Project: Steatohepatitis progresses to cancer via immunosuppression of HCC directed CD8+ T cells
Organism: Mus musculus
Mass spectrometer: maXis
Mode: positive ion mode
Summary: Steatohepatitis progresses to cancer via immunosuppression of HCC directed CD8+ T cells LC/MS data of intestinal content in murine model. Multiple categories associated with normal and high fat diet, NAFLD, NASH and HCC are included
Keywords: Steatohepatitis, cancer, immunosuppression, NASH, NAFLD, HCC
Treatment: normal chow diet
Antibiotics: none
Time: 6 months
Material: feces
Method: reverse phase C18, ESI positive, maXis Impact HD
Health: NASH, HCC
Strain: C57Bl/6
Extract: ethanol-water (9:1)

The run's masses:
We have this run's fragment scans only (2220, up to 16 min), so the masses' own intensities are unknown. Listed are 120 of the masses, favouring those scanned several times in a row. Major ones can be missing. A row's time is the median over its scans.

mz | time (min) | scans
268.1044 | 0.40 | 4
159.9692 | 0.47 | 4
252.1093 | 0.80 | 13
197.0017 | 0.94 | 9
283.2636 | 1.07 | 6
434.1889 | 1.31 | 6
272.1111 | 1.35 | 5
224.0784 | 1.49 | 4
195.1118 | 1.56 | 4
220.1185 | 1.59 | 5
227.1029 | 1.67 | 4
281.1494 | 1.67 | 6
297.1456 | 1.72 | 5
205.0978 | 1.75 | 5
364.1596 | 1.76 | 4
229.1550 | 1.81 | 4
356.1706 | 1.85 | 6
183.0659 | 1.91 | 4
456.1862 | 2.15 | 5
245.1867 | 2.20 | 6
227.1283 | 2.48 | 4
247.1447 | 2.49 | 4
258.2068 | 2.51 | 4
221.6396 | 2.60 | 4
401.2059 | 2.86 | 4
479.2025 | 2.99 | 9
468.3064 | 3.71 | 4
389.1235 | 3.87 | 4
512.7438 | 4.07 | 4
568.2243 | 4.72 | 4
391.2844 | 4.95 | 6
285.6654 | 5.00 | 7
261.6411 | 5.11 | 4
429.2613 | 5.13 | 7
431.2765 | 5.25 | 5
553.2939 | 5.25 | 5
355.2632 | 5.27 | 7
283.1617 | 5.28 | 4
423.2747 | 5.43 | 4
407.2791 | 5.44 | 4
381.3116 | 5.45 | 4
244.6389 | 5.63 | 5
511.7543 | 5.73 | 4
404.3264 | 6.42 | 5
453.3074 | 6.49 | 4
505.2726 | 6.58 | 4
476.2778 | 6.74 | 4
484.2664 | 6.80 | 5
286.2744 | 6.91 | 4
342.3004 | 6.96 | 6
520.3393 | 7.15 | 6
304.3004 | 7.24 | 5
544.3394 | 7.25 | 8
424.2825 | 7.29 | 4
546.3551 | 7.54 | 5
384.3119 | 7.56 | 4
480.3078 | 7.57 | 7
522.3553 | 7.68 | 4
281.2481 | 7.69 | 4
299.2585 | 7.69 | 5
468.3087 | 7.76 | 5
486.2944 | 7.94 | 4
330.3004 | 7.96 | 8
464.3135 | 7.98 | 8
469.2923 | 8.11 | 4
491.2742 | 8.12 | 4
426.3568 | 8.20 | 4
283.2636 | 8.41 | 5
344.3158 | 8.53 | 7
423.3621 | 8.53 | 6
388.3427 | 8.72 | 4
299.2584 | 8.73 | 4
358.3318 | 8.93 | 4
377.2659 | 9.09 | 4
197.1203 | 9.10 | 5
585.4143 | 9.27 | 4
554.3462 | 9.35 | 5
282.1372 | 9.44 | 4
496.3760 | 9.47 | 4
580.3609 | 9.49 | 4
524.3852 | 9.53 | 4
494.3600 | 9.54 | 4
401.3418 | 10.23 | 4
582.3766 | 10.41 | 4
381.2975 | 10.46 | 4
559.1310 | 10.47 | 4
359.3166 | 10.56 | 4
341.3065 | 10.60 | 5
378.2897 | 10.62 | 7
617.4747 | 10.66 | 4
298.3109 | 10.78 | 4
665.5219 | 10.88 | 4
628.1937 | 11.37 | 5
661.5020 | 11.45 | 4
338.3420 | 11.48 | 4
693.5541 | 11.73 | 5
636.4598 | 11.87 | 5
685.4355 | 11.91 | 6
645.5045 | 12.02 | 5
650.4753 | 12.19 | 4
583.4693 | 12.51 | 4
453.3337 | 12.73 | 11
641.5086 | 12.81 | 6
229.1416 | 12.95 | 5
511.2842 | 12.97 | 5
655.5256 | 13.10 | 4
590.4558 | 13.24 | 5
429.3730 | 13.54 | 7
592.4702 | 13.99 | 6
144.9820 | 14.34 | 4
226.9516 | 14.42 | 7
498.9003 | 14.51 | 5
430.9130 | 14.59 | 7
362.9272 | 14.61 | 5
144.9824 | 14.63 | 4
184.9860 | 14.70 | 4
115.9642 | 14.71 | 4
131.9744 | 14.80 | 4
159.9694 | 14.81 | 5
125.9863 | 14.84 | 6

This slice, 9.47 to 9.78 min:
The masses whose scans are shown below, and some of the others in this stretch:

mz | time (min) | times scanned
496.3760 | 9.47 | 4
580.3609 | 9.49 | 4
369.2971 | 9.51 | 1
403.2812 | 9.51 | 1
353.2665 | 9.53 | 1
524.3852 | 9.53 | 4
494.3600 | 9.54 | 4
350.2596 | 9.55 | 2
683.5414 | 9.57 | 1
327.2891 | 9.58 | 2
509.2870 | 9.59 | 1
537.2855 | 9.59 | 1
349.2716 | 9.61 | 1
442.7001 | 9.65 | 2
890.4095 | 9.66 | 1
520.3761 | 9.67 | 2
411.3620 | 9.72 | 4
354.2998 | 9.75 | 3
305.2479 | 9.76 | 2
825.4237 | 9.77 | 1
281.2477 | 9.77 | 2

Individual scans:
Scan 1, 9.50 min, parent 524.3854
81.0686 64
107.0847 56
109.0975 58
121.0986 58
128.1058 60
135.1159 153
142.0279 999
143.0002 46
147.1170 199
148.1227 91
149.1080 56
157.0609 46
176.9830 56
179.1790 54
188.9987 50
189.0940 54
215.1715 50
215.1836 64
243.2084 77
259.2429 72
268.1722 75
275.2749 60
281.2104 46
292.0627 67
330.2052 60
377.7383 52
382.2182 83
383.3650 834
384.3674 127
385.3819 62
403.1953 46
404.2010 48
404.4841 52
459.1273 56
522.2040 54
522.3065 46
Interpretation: Best ion formula, uncertain: C30H55NO4P+.
Assigned peaks:
  385.3819 C28H49+
  383.3650 C28H47+
  275.2749 C20H35+
  268.1722 C18H22NO+
  259.2429 C19H31+
  243.2084 C18H27+
  179.1790 C13H23+
  157.0609 C4H14O4P+
  147.1170 C11H15+
  135.1159 C10H15+
  128.1058 C7H14NO+
  107.0847 C8H11+
  81.0686 C6H9+

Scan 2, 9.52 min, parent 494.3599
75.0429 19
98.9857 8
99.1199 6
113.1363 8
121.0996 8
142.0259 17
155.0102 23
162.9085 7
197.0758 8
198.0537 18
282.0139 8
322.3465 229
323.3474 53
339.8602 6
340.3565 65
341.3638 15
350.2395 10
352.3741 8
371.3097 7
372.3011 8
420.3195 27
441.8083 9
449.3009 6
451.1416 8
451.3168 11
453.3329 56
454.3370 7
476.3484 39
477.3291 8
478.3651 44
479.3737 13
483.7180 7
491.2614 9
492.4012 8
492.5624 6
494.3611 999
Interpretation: C25H53NO6P+; most likely C25H52NO6P as [M+H]+. No structure assigned. Class: Glycerophospholipids.
Assigned peaks:
  494.3611 C25H53NO6P+ precursor
  476.3484 C25H51NO5P+ loss of H2O
  453.3329 C23H50O6P+ loss of C2H3N
  451.3168 C23H48O6P+ loss of C2H5N
  420.3195 C22H47NO4P+ loss of C3H6O2
  340.3565 C22H46NO+
  322.3465 C22H44N+
  155.0102 C3H8O5P+
  142.0259 C2H9NO4P+
  75.0429 C3H7O2+

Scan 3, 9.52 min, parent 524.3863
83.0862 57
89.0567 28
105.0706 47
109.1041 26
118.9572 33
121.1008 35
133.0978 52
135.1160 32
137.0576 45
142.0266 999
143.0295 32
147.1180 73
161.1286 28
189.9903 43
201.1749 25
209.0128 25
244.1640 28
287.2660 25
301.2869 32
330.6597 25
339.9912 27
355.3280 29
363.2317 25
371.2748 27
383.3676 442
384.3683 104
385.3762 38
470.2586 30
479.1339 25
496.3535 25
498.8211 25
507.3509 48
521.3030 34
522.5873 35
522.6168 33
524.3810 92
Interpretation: C30H55NO4P+; most likely C30H54NO4P as [M+H]+. No structure assigned.
Structure candidates for C30H54NO4P [M+H]+, most likely first:
  CC(C)C(C)CCC(C)C1CCC2C3CC=C4CC(OP(=O)(O)OCCN)CCC4(C)C3CCC12C (in silico): 0.09
  CC(C)CCCCC(C)C1CCC2C3CC=C4CC(OP(=O)(O)OCCN)CCC4(C)C3CCC12C (in silico): 0.04
  other: 0.87
Assigned peaks:
  524.3810 C30H55NO4P+ precursor
  383.3676 C28H47+
  147.1180 C11H15+
  142.0266 C2H9NO4P+
  105.0706 C8H9+
  83.0862 C6H11+

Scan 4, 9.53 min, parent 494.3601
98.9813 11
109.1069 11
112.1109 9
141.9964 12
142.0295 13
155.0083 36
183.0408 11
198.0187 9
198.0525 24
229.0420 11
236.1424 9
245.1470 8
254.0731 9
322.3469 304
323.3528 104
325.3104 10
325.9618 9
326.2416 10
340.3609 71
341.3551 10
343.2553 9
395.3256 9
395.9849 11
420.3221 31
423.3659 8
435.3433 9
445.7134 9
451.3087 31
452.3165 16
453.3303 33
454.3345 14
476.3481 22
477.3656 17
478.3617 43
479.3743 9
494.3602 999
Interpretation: C25H53NO6P+; most likely C25H52NO6P as [M+H]+. No structure assigned. Class: Glycerophospholipids.
Assigned peaks:
  494.3602 C25H53NO6P+ precursor
  476.3481 C25H51NO5P+ loss of H2O
  453.3303 C23H50O6P+ loss of C2H3N
  452.3165 C22H47NO6P+ loss of C3H6
  420.3221 C22H47NO4P+ loss of C3H6O2
  340.3609 C22H46NO+
  322.3469 C22H44N+
  198.0525 C5H13NO5P+

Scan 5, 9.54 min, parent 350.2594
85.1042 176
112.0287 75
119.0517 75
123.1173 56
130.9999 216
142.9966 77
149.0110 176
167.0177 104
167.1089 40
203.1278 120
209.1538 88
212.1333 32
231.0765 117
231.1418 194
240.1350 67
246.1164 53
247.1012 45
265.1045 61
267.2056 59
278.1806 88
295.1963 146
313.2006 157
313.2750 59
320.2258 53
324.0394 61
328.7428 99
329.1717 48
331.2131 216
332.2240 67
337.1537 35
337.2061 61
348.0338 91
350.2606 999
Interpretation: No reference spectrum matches. No formula scored well. By mass alone: 142.9966 C5H3O5+, 123.1173 C9H15+.

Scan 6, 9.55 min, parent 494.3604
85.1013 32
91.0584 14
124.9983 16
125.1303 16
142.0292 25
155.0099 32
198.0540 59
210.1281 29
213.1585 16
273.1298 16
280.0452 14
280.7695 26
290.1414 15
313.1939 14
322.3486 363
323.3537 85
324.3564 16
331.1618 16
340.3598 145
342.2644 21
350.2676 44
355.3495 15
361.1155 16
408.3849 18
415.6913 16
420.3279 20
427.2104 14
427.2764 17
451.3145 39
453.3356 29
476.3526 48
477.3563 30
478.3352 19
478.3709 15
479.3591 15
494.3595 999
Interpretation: Probably LPE O-20:1, C25H52NO6P, as [M+H]+.
Assigned peaks:
  494.3595 C25H53NO6P+ precursor
  476.3526 C25H51NO5P+ loss of H2O
  453.3356 C23H50O6P+ loss of C2H3N
  451.3145 C23H48O6P+ loss of C2H5N
  340.3598 C22H46NO+
  322.3486 C22H44N+
  210.1281 C15H16N+
  155.0099 C3H8O5P+
  124.9983 C2H6O4P+
  85.1013 C6H13+

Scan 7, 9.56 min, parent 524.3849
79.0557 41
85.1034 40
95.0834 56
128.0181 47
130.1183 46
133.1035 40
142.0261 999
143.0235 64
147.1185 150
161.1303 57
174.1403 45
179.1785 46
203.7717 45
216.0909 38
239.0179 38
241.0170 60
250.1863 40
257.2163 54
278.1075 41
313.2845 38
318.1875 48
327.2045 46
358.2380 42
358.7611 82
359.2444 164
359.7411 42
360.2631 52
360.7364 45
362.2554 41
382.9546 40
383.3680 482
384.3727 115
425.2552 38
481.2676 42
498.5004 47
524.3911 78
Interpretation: Best ion formula, uncertain: C30H55NO4P+.
Assigned peaks:
  524.3911 C30H55NO4P+ precursor
  383.3680 C28H47+
  360.2631 C19H39NO3P+
  179.1785 C13H23+
  147.1185 C11H15+
  142.0261 C2H9NO4P+
  79.0557 C6H7+

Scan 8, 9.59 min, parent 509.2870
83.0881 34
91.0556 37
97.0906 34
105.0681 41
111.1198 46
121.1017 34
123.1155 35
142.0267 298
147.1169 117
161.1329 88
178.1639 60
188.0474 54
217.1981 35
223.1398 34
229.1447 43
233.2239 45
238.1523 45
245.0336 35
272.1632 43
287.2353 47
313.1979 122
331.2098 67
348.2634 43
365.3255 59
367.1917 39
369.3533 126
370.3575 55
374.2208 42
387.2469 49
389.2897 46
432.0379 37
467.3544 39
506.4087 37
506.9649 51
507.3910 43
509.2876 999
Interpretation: Ion formula C29H42NaO6+; adduct and structure open. This ion alone may not settle the call.
Assigned peaks:
  509.2876 C29H42NaO6+ precursor
  387.2469 C22H36NaO4+
  229.1447 C12H21O4+
  161.1329 C12H17+
  147.1169 C11H15+
  121.1017 C9H13+
  91.0556 C7H7+

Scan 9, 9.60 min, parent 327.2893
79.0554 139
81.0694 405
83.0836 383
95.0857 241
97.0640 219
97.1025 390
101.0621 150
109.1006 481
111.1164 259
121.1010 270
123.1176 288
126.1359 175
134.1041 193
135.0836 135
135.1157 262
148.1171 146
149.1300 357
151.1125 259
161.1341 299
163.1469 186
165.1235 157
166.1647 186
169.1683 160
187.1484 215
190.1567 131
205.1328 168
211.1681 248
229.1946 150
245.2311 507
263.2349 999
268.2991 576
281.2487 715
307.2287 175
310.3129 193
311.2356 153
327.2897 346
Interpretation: Best ion formula, uncertain: C20H39O3+. Class: Fatty Acyls.
Assigned peaks:
  327.2897 C20H39O3+ precursor
  281.2487 C18H33O2+ loss of C2H6O
  263.2349 C18H31O+
  229.1946 C17H25+
  211.1681 C13H23O2+
  163.1469 C12H19+
  161.1341 C12H17+
  151.1125 C10H15O+
  135.1157 C10H15+
  123.1176 C9H15+
  121.1010 C9H13+
  111.1164 C8H15+
  109.1006 C8H13+
  97.1025 C7H13+
  97.0640 C6H9O+
  95.0857 C7H11+
  81.0694 C6H9+
  79.0554 C6H7+

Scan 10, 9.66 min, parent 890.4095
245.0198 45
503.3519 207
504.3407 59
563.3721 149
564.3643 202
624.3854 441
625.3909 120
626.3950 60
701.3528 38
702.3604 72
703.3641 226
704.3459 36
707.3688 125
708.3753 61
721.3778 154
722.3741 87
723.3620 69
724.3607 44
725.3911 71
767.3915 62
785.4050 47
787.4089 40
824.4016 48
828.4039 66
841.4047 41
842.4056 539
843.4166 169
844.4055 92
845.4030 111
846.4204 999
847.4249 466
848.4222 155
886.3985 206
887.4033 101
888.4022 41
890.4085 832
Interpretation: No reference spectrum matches. No formula scored well. Mass differences fit CO2 to 846.4204, CH4S to 842.4056.

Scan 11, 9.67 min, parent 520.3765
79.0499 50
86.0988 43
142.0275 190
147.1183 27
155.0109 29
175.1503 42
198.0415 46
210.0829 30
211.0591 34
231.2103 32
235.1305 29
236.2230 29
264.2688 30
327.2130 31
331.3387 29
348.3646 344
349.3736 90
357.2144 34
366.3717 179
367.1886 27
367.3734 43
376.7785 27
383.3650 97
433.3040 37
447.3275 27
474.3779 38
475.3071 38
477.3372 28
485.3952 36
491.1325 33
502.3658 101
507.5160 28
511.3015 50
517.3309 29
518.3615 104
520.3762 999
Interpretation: Probably LPE O-22:2, C27H54NO6P, as [M+H]+. This scan alone may not settle the call.
Assigned peaks:
  520.3762 C27H55NO6P+ precursor
  502.3658 C27H53NO5P+ loss of H2O
  477.3372 C25H50O6P+ loss of C2H5N
  433.3040 C23H46O5P+ loss of C4H9NO
  366.3717 C24H48NO+
  348.3646 C24H46N+
  331.3387 C24H43+
  264.2688 C18H34N+
  235.1305 C14H19O3+
  231.2103 C17H27+
  155.0109 C3H8O5P+
  147.1183 C11H15+

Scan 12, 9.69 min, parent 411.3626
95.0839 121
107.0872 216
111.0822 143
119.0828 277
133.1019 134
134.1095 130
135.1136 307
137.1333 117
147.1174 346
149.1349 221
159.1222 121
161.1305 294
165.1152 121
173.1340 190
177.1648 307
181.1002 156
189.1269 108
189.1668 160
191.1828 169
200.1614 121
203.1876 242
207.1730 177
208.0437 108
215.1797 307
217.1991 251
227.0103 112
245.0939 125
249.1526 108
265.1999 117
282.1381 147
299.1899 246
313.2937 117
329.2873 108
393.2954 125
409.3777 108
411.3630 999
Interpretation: Best ion formula, uncertain: C29H47O+. Some main peaks are unassigned, so the spectrum may be mixed.

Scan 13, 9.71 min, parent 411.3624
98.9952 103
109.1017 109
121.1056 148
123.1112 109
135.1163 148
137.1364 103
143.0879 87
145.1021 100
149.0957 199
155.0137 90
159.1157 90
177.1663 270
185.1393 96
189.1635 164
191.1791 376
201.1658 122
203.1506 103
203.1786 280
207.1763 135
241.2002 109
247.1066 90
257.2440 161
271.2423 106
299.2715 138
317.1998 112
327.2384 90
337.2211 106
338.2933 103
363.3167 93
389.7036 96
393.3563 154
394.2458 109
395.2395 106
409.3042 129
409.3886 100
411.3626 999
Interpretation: Best ion formula, uncertain: C29H47O+.

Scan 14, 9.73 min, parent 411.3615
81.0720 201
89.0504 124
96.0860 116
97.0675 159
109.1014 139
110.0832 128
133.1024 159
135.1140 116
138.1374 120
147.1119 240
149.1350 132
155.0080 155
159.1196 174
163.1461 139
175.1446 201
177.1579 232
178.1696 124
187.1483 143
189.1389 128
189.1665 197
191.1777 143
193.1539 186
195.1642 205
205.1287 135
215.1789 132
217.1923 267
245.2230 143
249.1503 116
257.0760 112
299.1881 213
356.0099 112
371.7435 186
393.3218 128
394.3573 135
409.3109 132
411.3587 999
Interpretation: Ion formula C29H47O+; adduct and structure open. This scan alone may not settle the call. Some main peaks are unassigned, so the spectrum may be mixed.

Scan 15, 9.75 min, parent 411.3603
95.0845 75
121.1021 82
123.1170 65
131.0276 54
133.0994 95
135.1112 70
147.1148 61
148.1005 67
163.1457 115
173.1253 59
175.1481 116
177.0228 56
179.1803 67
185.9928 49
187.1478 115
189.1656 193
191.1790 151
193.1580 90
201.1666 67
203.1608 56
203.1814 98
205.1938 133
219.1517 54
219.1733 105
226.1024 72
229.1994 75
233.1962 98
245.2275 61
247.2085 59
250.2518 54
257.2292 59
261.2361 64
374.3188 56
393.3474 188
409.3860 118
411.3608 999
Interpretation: Best ion formula, uncertain: C29H47O+.
Assigned peaks:
  411.3608 C29H47O+ precursor
  393.3474 C29H45+ loss of H2O
  245.2275 C18H29+
  219.1733 C15H23O+
  205.1938 C15H25+
  203.1814 C15H23+
  193.1580 C13H21O+
  191.1790 C14H23+
  189.1656 C14H21+
  187.1478 C14H19+
  179.1803 C13H23+
  175.1481 C13H19+
  133.0994 C10H13+
  123.1170 C9H15+
  121.1021 C9H13+
  95.0845 C7H11+

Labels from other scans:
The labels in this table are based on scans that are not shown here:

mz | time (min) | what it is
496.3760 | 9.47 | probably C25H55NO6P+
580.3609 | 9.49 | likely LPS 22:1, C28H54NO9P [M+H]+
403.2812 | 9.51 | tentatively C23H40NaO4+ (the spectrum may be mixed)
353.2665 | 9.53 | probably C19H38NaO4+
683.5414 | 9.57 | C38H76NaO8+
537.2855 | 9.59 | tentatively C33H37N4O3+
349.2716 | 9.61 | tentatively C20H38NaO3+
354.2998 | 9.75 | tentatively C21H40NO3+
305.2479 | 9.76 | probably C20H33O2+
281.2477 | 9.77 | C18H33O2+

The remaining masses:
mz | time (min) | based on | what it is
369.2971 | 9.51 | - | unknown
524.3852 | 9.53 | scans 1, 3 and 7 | probably C30H54NO4P [M+H]+
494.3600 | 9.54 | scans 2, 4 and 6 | likely LPE O-20:1, C25H52NO6P [M+H]+
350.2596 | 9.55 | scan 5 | unknown
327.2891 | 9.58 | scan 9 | tentatively C20H39O3+
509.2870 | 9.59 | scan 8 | probably C29H42NaO6+
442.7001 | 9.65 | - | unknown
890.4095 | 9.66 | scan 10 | unknown
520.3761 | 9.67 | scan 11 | likely LPE O-22:2, C27H54NO6P [M+H]+
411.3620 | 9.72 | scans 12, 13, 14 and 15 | tentatively C29H47O+ (the spectrum may be mixed)
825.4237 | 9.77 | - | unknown